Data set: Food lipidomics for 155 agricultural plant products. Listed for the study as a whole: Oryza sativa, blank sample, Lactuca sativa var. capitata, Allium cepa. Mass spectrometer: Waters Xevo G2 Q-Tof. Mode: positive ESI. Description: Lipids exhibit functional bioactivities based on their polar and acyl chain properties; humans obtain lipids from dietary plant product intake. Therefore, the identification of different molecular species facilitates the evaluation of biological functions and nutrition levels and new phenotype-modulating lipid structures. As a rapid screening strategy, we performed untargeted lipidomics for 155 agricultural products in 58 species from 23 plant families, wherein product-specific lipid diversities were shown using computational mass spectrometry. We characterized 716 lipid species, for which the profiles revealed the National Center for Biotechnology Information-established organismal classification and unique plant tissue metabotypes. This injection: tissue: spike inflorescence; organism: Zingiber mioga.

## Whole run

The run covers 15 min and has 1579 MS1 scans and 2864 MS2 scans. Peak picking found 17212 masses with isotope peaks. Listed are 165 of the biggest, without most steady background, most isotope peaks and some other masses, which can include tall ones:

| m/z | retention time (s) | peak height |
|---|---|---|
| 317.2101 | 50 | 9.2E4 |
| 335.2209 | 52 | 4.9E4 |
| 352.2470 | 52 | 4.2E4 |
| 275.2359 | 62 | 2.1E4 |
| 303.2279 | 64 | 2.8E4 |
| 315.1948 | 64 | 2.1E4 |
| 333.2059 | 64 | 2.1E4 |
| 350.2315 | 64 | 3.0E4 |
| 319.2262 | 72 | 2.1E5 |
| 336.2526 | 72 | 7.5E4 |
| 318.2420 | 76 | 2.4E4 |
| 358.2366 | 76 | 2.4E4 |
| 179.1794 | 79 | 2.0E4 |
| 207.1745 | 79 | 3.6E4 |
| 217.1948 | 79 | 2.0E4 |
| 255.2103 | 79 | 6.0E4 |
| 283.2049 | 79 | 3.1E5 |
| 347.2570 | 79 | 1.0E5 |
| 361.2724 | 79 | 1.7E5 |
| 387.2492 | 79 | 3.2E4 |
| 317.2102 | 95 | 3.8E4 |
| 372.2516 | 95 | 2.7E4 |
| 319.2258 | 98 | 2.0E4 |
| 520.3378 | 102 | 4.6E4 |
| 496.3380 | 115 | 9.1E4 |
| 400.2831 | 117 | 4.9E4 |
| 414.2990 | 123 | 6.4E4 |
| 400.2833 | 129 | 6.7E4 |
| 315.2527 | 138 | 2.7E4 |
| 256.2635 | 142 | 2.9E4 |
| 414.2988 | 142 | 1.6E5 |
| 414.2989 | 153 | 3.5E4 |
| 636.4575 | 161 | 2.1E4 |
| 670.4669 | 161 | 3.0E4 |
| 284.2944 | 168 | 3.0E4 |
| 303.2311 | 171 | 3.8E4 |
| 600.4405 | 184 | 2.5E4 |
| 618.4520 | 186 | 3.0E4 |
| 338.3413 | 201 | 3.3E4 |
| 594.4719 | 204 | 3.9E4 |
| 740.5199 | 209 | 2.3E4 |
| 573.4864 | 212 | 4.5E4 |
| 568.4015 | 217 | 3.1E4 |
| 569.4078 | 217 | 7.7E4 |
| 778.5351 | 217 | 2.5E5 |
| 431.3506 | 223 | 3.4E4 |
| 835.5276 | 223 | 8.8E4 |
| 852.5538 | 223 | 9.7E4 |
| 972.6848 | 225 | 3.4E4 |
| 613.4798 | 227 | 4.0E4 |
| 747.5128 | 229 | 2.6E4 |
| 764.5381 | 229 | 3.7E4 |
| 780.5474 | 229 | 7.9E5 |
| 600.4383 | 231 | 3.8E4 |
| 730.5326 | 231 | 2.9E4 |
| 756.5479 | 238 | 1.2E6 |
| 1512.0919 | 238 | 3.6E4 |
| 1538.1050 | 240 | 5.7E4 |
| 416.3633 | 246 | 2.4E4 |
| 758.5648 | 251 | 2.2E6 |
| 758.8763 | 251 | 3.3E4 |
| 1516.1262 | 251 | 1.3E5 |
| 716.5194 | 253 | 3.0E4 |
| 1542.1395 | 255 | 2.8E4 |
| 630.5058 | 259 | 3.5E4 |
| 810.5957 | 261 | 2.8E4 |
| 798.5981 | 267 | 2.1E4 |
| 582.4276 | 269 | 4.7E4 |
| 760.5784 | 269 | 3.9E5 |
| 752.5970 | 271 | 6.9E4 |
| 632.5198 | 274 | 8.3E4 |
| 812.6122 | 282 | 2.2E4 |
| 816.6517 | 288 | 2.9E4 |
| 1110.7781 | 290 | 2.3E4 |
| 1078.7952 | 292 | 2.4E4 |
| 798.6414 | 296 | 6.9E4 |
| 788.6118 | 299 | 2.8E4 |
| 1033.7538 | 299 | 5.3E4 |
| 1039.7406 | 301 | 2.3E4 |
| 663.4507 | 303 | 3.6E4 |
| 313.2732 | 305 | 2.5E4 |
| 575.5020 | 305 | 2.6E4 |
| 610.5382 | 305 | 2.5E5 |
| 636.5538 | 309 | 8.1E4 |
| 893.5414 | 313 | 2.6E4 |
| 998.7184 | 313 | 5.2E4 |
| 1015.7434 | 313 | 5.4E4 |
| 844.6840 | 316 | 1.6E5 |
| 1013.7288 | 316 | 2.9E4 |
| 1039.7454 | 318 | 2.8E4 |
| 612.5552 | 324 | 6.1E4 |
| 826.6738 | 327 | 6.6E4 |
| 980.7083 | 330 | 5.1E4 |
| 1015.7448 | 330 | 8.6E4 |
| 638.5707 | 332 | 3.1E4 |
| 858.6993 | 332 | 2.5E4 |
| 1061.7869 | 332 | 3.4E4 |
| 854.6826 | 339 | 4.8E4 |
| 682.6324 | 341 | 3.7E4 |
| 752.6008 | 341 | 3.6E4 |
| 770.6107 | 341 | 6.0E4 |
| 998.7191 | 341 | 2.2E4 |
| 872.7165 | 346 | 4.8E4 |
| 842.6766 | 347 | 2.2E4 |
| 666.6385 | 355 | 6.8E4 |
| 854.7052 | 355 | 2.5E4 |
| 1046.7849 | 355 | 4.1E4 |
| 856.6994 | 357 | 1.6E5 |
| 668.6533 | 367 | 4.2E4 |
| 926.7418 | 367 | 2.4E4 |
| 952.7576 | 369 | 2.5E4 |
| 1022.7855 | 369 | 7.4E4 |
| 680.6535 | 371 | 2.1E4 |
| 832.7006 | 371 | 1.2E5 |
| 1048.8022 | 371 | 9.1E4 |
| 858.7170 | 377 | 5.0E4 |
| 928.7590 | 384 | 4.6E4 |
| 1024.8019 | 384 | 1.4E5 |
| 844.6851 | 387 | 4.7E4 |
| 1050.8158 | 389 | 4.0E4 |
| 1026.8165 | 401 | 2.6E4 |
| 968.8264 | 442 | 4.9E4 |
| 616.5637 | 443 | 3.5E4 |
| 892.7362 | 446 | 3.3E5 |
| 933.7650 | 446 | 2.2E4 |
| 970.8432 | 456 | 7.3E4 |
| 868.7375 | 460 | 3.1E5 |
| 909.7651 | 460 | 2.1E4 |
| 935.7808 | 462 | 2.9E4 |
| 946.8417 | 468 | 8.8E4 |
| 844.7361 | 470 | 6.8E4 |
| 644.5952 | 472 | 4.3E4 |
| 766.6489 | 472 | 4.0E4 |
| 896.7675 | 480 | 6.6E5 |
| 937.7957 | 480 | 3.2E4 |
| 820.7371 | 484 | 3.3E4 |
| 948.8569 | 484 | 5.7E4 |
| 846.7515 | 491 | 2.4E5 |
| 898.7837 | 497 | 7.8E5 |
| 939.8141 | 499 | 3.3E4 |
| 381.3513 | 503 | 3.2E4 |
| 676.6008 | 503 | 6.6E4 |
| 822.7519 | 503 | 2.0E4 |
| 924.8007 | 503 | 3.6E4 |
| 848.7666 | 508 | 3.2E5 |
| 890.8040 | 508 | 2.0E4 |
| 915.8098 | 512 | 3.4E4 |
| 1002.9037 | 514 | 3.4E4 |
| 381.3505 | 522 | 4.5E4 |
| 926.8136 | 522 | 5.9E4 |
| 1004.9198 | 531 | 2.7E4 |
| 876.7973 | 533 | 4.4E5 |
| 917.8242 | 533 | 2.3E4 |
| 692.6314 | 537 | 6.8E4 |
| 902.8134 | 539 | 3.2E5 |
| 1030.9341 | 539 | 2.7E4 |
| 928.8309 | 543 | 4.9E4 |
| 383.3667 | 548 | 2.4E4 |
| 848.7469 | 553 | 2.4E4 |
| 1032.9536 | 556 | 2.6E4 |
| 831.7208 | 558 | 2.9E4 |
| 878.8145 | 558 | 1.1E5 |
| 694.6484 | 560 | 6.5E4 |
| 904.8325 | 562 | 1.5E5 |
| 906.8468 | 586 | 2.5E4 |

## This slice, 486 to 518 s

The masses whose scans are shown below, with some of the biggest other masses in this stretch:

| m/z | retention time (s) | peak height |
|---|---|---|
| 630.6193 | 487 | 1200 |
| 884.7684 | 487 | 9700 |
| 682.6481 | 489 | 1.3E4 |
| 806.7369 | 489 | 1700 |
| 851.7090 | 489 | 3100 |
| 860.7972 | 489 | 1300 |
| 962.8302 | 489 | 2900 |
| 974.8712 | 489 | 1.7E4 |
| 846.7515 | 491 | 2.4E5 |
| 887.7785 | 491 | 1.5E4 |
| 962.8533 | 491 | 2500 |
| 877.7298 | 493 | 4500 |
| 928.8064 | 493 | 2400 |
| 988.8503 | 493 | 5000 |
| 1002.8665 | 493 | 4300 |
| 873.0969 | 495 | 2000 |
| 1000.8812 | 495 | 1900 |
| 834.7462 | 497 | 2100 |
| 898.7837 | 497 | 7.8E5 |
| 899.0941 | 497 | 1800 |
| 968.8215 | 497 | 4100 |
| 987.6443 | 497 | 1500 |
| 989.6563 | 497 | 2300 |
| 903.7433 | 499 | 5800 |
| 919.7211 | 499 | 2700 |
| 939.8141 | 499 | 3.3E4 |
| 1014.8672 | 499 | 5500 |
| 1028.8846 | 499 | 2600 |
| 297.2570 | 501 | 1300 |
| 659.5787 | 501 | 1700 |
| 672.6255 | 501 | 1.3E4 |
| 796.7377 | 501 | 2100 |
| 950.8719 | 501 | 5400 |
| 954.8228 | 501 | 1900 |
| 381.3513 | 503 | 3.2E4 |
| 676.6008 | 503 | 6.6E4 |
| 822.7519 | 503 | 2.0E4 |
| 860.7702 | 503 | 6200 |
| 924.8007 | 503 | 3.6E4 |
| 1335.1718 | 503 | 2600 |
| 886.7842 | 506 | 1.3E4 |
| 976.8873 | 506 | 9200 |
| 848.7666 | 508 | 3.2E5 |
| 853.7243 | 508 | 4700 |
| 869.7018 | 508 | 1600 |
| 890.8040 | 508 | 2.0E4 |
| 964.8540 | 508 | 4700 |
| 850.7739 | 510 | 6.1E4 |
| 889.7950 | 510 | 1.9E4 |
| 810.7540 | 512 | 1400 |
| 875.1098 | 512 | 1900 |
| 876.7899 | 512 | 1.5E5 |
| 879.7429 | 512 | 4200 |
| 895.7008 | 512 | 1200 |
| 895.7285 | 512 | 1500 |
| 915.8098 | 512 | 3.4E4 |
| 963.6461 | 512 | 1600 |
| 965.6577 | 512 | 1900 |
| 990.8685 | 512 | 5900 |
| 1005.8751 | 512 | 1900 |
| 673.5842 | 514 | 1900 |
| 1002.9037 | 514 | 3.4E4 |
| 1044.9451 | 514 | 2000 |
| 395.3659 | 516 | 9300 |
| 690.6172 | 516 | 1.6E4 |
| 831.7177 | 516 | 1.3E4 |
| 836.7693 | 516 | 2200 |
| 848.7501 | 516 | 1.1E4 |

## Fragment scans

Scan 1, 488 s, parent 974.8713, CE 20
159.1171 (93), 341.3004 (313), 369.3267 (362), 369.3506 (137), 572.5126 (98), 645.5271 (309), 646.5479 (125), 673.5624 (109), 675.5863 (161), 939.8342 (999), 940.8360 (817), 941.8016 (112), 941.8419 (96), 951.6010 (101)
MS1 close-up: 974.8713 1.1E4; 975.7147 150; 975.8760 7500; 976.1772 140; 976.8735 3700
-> Neutral losses: H2O + NH3 to 939.8342. Fragments with one fitting formula: 159.1171 C12H15+.

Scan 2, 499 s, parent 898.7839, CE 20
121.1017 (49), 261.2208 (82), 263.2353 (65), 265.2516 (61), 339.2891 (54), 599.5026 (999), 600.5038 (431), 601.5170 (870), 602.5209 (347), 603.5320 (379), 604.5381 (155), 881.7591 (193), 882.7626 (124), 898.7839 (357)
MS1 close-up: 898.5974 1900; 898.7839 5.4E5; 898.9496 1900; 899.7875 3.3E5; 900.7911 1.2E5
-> triacylglycerol; TG 54:5; C57H100O6; [M+NH4]+. Only the total of carbons and double bonds is known.
Annotated peaks:
898.7839: C57H104NO6+ (precursor)
882.7626: C57H102O6+•
881.7591: C57H101O6+ (NH3 lost)
603.5320: C39H71O4+
601.5170: C39H69O4+
599.5026: C39H67O4+
339.2891: C21H39O3+
265.2516: C18H33O+
261.2208: C18H29O+
121.1017: C9H13+

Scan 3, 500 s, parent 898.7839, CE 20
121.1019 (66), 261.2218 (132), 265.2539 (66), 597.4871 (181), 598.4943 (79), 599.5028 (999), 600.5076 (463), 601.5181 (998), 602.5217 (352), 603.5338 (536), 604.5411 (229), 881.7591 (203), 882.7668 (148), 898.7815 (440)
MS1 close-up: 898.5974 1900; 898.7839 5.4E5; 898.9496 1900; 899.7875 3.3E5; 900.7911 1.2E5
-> [M+NH4]+ of TG 54:5, C57H100O6 (rule-based lipid annotation).
Annotated peaks:
898.7815: C57H104NO6+ (precursor)
882.7668: C57H102O6+•
881.7591: C57H101O6+ (NH3 lost)
604.5411: C39H72O4+•
603.5338: C39H71O4+
601.5181: C39H69O4+
599.5028: C39H67O4+
597.4871: C39H65O4+
265.2539: C18H33O+
261.2218: C18H29O+
121.1019: C9H13+

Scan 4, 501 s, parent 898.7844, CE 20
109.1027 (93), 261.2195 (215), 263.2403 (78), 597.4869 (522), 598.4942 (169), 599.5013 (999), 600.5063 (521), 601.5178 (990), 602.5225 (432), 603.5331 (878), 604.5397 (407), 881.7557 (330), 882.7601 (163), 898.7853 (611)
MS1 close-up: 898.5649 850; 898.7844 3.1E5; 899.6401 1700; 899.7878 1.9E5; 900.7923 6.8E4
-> Lipid: TG 54:5 (C57H100O6, [M+NH4]+).
Annotated peaks:
898.7853: C57H104NO6+ (precursor)
881.7557: C57H101O6+ (NH3 lost)
604.5397: C39H72O4+•
603.5331: C39H71O4+
601.5178: C39H69O4+
599.5013: C39H67O4+
598.4942: C39H66O4+•
597.4869: C39H65O4+

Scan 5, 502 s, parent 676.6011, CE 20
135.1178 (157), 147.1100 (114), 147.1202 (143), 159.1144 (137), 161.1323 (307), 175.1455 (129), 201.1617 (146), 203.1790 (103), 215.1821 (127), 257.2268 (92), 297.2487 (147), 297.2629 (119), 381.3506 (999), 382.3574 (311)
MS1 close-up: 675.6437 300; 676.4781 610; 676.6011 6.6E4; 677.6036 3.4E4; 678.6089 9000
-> Likely formula C46H74O2 ([M+NH4]+, ion C46H78NO2+). A better scan would help confirm this.
Chance of each structure for C46H74O2 [M+NH4]+:
CCC=CC=CC=CCCCCCCCCCC(=O)OC1CCC2(C)C(=CCC3C2CCC2(C)C(C(C)C=CC(C)C(C)C)CCC32)C1, p=0.11
SE 28:2/18:3, CCC=CCC=CCC=CCCCCCCCC(=O)OC1CCC2(C)C(=CCC3C2CCC2(C)C(C(C)C=CC(C)C(C)C)CCC32)C1, p=0.07
C=C(CCC(C)C1CCC2C3CC=C4CC(OC(=O)CCCCCCCC=CCC=CCC=CCC)CCC4(C)C3CCC12C)C(C)C, p=0.06
CCC=CCC=CCC=CCCCCCCC(=O)OC1CCC2(C)C(=CCC3C2CCC2(C)C(C(C)C=CC(CC)C(C)C)CCC32)C1, p=0.05
CCC=CCC=CCC=CCCCCCCCC(=O)OC1CCC2(C)C(=CCC3C2CCC2(C)C(C(C)CCC(C)=C(C)C)CCC32)C1, p=0.03
other, p=0.68
Annotated peaks:
382.3574: C28H46+•
381.3506: C28H45+
257.2268: C19H29+
203.1790: C15H23+
161.1323: C12H17+
135.1178: C10H15+

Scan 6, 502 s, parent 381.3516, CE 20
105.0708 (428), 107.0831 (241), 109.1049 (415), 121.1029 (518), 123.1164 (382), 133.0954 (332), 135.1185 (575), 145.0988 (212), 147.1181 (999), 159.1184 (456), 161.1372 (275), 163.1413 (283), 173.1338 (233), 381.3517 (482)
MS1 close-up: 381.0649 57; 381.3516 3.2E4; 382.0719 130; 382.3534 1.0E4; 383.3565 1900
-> Appears at about the same time as scan 5, whose fragments include this mass, so it may be a piece broken off in the ion source. Without that clue: Fragments with one fitting formula: 123.1164 C9H15+, 105.0708 C8H9+.

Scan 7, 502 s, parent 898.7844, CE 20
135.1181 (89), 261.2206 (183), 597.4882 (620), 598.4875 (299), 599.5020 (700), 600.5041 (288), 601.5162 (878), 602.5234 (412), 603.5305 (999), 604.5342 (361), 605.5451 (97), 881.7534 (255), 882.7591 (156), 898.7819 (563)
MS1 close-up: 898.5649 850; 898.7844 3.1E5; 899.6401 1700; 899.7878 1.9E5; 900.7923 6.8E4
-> [M+NH4]+ of TG 54:5, C57H100O6 (rule-based lipid annotation).
Annotated peaks:
898.7819: C57H104NO6+ (precursor)
882.7591: C56H100NO6+ (CH4 lost)
602.5234: C39H70O4+•
601.5162: C39H69O4+
599.5020: C39H67O4+
597.4882: C39H65O4+
261.2206: C18H29O+

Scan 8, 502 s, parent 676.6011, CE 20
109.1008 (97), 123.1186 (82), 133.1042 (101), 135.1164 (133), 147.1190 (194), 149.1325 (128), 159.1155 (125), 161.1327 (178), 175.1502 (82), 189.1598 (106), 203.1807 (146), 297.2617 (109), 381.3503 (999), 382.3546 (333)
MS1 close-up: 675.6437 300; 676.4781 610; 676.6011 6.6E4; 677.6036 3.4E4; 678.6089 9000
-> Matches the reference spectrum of *OC1CCC2(C)C(=CCC3C2CCC2(C)C(C(C)C=CC(C)C(C)C)CCC32)C1 with * = one 18:3 acyl chain: C46H74O2, ion [M+NH4]+.
Annotated peaks:
381.3503: C28H45+
161.1327: C12H17+
149.1325: C11H17+
135.1164: C10H15+
109.1008: C8H13+

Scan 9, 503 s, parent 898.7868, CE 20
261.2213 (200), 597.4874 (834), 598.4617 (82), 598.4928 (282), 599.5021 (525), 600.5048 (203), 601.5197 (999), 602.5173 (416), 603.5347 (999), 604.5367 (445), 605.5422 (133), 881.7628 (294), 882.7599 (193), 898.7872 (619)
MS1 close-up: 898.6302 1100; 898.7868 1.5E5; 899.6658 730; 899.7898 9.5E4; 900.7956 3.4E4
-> Composition C57H104NO6+; not identified further. Class: Glycerolipids.
Annotated peaks:
898.7872: C57H104NO6+ (precursor)
881.7628: C57H101O6+ (NH3 lost)
603.5347: C39H71O4+
602.5173: C38H68NO4+
601.5197: C39H69O4+
599.5021: C39H67O4+
597.4874: C39H65O4+
261.2213: C18H29O+

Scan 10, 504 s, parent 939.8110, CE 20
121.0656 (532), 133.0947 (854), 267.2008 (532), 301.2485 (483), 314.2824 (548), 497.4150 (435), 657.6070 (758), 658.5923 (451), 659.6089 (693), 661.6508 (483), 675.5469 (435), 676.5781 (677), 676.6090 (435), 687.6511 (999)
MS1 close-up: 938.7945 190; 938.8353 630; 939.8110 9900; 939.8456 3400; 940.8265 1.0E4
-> Composition C59H107N2O6+; not identified further. Another ion of the same compound would help confirm this.
Annotated peaks:
687.6511: C42H87O6+
676.6090: C42H80N2O4+•
675.5469: C41H73NO6+•
661.6508: C44H85O3+
658.5923: C43H78O4+•
657.6070: C43H79NO3+•
497.4150: C37H53+
301.2485: C16H33N2O3+
121.0656: C8H9O+

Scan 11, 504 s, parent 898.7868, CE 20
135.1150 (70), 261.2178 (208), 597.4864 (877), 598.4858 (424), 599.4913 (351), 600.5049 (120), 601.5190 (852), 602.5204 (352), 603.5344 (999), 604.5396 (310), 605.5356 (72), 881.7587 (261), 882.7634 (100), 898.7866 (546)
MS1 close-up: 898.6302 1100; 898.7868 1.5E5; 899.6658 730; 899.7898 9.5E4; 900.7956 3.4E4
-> Composition C57H104NO6+; not identified further.
Annotated peaks:
898.7866: C57H104NO6+ (precursor)
881.7587: C57H101O6+ (NH3 lost)
603.5344: C39H71O4+
601.5190: C39H69O4+
599.4913: C38H65NO4+•
598.4858: C38H64NO4+
597.4864: C39H65O4+

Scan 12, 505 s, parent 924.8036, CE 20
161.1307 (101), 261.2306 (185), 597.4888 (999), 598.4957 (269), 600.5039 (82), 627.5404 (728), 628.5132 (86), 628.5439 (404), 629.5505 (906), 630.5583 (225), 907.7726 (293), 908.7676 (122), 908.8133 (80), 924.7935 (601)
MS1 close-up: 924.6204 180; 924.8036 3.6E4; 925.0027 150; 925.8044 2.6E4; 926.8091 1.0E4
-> Composition C59H106NO6+; not identified further.
Annotated peaks:
924.7935: C59H106NO6+ (precursor)
908.7676: C58H102NO6+ (CH4 lost)
907.7726: C59H103O6+ (NH3 lost)
630.5583: C41H74O4+•
629.5505: C41H73O4+
628.5439: C41H72O4+•
598.4957: C39H66O4+•
597.4888: C39H65O4+

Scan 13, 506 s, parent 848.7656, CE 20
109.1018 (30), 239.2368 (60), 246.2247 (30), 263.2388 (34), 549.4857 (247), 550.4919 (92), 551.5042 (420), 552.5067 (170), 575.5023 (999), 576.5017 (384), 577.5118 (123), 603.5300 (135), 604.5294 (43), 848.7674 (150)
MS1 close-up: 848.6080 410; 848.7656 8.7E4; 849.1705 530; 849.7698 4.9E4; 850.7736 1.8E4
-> Composition C53H102NO6+; not identified further.
Annotated peaks:
848.7674: C53H102NO6+ (precursor)
604.5294: C38H70NO4+
576.5017: C36H66NO4+
575.5023: C37H67O4+
551.5042: C35H67O4+
549.4857: C35H65O4+
239.2368: C16H31O+

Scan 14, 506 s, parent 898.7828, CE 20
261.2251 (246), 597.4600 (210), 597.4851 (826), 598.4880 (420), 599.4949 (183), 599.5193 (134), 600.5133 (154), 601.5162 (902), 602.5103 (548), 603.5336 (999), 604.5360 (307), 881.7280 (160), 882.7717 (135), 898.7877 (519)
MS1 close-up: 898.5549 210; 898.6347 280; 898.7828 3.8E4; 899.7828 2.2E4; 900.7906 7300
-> Level 3: TG 54:5 | C57H100O6 | [M+NH4]+. Only the total of carbons and double bonds is known.
Annotated peaks:
898.7877: C57H104NO6+ (precursor)
882.7717: C57H102O6+•
603.5336: C39H71O4+
601.5162: C39H69O4+
600.5133: C39H68O4+•
597.4851: C39H65O4+

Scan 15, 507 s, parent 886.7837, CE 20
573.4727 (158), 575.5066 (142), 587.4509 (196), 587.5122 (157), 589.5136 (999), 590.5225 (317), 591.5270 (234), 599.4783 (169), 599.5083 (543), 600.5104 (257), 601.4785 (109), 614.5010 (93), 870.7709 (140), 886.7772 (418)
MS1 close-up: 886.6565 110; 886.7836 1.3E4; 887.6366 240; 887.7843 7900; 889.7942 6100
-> Composition C56H104NO6+; not identified further. A better scan would help confirm this.

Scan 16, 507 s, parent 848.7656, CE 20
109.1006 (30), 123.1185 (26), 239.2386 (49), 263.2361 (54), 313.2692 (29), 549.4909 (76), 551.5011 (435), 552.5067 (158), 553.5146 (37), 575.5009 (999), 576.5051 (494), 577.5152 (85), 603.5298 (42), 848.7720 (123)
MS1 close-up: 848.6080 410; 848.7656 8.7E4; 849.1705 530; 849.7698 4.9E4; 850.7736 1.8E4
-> triacylglycerol; TG 50:2; C53H98O6; [M+NH4]+. Only the total of carbons and double bonds is known.
Annotated peaks:
848.7720: C53H102NO6+ (precursor)
575.5009: C37H67O4+
551.5011: C35H67O4+
549.4909: C35H65O4+
263.2361: C18H31O+

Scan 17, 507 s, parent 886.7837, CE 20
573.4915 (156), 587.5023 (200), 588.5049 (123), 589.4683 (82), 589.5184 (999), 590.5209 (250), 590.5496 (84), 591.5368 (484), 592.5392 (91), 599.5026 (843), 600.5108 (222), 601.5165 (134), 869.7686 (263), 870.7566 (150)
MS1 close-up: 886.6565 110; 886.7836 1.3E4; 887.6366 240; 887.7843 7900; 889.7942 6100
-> triacylglycerol; TG 53:4; C56H100O6; [M+NH4]+.
Annotated peaks:
870.7566: C55H100NO6+ (CH4 lost)
601.5165: C39H69O4+
600.5108: C39H68O4+•
599.5026: C39H67O4+
591.5368: C38H71O4+
590.5496: C38H72NO3+
589.5184: C38H69O4+
587.5023: C38H67O4+

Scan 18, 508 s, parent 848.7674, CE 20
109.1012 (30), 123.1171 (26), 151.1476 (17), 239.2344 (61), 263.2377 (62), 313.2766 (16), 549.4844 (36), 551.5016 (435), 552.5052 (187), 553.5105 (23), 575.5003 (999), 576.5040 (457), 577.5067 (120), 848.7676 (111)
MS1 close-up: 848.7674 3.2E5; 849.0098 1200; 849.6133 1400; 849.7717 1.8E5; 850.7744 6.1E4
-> [M+NH4]+ of TG 50:2, C53H98O6 (rule-based lipid annotation).
Annotated peaks:
848.7676: C53H102NO6+ (precursor)
575.5003: C37H67O4+
551.5016: C35H67O4+
263.2377: C18H31O+

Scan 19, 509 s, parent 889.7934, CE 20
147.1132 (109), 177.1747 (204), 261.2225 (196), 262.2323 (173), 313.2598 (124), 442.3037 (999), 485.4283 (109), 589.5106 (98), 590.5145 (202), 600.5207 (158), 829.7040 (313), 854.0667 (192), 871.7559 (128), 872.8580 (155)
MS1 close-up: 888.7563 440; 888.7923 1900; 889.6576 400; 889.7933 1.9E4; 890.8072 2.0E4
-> Composition C55H105N2O6+; not identified further. Another ion of the same compound would help confirm this.
Annotated peaks:
600.5207: C35H70NO6+
590.5145: C37H68NO4+
442.3037: C23H42N2O6+•
261.2225: C18H29O+
147.1132: C6H15N2O2+

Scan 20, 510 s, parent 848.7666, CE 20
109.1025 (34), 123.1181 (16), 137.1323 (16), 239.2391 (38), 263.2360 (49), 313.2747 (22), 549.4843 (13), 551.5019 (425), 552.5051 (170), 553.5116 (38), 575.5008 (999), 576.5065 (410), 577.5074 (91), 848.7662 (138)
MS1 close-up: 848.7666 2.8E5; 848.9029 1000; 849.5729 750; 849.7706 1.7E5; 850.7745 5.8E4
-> Level 3: TG 50:2 | C53H98O6 | [M+NH4]+.
Annotated peaks:
848.7662: C53H102NO6+ (precursor)
575.5008: C37H67O4+
551.5019: C35H67O4+
263.2360: C18H31O+

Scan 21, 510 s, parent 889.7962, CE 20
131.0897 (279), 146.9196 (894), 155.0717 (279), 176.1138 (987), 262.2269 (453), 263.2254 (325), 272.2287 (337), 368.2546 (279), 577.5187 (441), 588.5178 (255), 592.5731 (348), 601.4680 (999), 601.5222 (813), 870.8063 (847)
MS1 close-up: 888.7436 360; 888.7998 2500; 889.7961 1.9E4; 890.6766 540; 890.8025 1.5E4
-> Ion formula probably C55H105N2O6+. Another ion of the same compound would help confirm this.

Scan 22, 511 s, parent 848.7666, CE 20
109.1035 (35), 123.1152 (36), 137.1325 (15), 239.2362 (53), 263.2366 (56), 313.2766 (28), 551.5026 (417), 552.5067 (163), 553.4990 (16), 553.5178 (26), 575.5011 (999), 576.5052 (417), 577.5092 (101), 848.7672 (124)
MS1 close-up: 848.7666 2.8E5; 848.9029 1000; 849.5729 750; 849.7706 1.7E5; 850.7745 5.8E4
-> Level 3: TG 50:2 | C53H98O6 | [M+NH4]+.
Annotated peaks:
848.7672: C53H102NO6+ (precursor)
575.5011: C37H67O4+
551.5026: C35H67O4+
263.2366: C18H31O+
239.2362: C16H31O+

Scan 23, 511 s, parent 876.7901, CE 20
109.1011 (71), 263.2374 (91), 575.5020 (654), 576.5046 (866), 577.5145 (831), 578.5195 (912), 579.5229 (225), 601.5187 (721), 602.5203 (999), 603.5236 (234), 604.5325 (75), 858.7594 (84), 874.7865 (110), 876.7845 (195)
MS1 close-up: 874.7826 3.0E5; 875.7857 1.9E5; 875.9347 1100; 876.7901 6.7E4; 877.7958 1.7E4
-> Composition C55H104NO6+; not identified further. What was isolated is the M+2 isotope of that ion.

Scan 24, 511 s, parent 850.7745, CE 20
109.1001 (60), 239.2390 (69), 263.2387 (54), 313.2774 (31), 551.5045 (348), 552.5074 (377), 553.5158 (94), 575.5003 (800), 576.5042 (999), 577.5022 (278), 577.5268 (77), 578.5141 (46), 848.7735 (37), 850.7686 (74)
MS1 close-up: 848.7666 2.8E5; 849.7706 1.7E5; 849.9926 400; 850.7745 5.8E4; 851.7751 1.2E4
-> Composition C53H102NO6+; not identified further. What was isolated is the M+2 isotope of that ion.

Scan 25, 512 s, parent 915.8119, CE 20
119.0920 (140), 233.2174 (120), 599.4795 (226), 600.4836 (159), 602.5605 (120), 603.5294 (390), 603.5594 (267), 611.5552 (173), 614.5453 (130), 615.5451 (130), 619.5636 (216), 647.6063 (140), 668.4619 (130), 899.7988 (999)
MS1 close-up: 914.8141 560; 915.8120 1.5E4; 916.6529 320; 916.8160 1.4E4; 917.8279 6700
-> Ion formula probably C57H107N2O6+. Another ion of the same compound would help confirm this.
Annotated peaks:
899.7988: C57H105NO6+•
647.6063: C41H79N2O3+
615.5451: C39H71N2O3+
603.5294: C34H71N2O6+
600.4836: C37H64N2O4+•

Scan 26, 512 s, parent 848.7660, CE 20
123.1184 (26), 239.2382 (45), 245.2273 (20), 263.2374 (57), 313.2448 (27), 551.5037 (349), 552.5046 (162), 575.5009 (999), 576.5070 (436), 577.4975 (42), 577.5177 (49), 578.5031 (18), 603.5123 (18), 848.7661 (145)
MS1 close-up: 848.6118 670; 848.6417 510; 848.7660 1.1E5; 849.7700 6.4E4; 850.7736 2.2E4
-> Lipid: TG 50:2 (C53H98O6, [M+NH4]+). Sum composition; the individual chains are not resolved.
Annotated peaks:
848.7661: C53H102NO6+ (precursor)
577.5177: C37H69O4+
575.5009: C37H67O4+
551.5037: C35H67O4+
263.2374: C18H31O+
239.2382: C16H31O+

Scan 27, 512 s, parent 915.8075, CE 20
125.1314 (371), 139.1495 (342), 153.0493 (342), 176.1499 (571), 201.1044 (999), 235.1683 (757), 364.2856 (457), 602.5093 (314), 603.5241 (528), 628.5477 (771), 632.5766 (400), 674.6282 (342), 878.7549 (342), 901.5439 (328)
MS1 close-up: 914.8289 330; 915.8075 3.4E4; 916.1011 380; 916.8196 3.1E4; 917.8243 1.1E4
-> Ion formula probably C57H107N2O6+. Another ion of the same compound would help confirm this.

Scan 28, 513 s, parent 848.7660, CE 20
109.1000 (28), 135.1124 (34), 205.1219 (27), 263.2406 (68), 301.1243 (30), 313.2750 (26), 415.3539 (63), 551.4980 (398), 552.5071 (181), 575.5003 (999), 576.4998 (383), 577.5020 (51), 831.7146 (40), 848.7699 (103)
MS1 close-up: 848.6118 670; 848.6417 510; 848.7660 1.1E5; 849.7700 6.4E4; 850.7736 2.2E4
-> Composition C53H102NO6+; not identified further. A better scan would help confirm this.
Annotated peaks:
848.7699: C53H102NO6+ (precursor)
576.4998: C36H66NO4+
575.5003: C37H67O4+

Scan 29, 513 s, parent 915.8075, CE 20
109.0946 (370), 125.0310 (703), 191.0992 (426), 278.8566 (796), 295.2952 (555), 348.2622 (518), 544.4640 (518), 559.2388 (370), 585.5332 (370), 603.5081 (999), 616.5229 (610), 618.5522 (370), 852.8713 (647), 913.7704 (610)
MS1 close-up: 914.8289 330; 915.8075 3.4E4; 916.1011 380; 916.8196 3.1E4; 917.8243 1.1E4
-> Composition C57H107N2O6+; not identified further. Another ion of the same compound would help confirm this.

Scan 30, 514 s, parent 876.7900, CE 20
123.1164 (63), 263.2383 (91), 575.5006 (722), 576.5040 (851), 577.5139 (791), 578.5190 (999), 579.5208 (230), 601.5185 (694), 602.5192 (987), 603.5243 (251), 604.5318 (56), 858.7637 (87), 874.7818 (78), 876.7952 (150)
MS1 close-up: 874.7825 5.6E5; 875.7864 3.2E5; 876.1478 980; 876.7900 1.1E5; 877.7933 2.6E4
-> Composition C55H104NO6+; not identified further. What was isolated is the M+2 isotope of that ion.

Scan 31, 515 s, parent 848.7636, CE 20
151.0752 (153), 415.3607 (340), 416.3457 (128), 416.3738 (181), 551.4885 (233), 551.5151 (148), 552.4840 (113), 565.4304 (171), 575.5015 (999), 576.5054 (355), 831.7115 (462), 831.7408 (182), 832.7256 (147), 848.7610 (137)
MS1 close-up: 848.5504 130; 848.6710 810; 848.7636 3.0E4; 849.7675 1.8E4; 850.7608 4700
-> Ion formula probably C53H102NO6+.
Annotated peaks:
848.7610: C53H102NO6+ (precursor)
831.7408: C53H99O6+ (NH3 lost)
575.5015: C37H67O4+
416.3738: C24H50NO4+
416.3457: C31H44+•
151.0752: C9H11O2+

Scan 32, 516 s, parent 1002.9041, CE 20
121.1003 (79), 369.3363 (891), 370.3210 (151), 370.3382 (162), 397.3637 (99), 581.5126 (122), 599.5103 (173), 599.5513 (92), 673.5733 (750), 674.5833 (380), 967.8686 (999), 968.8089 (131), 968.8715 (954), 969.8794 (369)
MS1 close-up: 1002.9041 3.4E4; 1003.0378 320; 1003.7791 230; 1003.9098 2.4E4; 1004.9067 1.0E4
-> Neutral losses: H2O + NH3 to 967.8686. Fragments with one fitting formula: 121.1003 C9H13+.

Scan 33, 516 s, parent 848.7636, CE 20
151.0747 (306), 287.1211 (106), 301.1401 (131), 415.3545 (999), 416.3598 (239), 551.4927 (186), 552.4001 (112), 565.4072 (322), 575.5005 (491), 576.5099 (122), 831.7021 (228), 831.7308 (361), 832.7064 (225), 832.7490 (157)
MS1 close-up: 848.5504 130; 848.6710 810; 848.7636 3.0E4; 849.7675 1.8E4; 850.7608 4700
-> Composition C53H102NO6+; not identified further. A better scan would help confirm this.

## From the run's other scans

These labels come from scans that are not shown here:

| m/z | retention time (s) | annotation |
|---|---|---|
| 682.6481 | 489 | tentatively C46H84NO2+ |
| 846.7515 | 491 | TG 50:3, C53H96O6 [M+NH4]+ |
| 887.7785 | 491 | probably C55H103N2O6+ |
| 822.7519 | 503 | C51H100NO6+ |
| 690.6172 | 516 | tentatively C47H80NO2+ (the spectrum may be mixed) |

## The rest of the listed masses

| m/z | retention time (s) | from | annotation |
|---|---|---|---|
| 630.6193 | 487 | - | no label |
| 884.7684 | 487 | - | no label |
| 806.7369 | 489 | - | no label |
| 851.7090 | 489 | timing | probably [M+Na]+ of the molecule that gives 846.7515 (TG 50:3) |
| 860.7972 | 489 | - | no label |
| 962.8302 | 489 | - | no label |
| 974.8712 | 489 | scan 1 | no label |
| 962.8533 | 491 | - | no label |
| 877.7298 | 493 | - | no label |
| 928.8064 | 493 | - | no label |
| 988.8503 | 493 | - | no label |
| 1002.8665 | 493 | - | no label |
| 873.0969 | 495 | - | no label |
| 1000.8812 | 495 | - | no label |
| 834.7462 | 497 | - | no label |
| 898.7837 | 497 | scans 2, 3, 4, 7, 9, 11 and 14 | TG 54:5, C57H100O6 [M+NH4]+ |
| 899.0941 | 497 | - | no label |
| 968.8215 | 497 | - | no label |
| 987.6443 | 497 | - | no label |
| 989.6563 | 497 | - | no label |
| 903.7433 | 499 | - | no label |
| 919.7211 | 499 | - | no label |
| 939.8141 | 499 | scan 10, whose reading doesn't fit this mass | no label |
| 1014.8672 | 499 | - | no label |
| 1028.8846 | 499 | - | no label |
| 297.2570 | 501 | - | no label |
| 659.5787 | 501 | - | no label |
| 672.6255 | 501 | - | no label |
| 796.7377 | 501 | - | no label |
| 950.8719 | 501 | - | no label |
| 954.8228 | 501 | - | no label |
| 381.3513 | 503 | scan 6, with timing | probably an in-source fragment of the molecule that gives 676.6008 (C46H74O2) |
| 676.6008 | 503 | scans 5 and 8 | probably C46H74O2 [M+NH4]+ |
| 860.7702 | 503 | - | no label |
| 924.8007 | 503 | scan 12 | C59H106NO6+ |
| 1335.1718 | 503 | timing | probably [2M+NH4]+ of the molecule that gives 676.6008 (C46H74O2) |
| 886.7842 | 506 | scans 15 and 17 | TG 53:4, C56H100O6 [M+NH4]+ |
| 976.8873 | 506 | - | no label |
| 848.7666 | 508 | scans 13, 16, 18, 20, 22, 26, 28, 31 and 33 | TG 50:2, C53H98O6 [M+NH4]+ |
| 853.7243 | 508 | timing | probably [M+Na]+ of the molecule that gives 848.7666 (TG 50:2) |
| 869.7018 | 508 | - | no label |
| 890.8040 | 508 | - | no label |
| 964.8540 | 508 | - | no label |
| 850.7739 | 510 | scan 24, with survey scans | probably an isotope peak of 848.7666 |
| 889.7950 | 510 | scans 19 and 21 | probably C55H105N2O6+ |
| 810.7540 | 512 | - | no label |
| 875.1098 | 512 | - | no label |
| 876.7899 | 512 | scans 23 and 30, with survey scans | probably an isotope peak of 874.7822 |
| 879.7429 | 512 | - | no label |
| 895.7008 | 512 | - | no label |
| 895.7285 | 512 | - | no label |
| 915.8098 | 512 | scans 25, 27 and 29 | tentatively C57H107N2O6+ |
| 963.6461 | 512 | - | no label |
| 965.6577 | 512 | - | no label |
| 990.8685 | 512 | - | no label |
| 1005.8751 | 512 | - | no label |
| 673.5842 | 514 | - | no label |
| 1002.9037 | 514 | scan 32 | no label |
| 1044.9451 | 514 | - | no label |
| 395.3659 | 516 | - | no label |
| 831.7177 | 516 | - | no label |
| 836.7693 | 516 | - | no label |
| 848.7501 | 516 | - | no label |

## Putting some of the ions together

- At 491 s, 2 masses probably come from one molecule, TG 50:3 (C53H96O6): 846.7515 [M+NH4]+ and 851.7090 [M+Na]+.
- At 503 s, 3 masses probably come from one molecule, C46H74O2: 676.6008 [M+NH4]+, 1335.1718 [2M+NH4]+ and 381.3513 fragment.
- At 508 s, 2 masses probably come from one molecule, TG 50:2 (C53H98O6): 848.7666 [M+NH4]+ and 853.7243 [M+Na]+.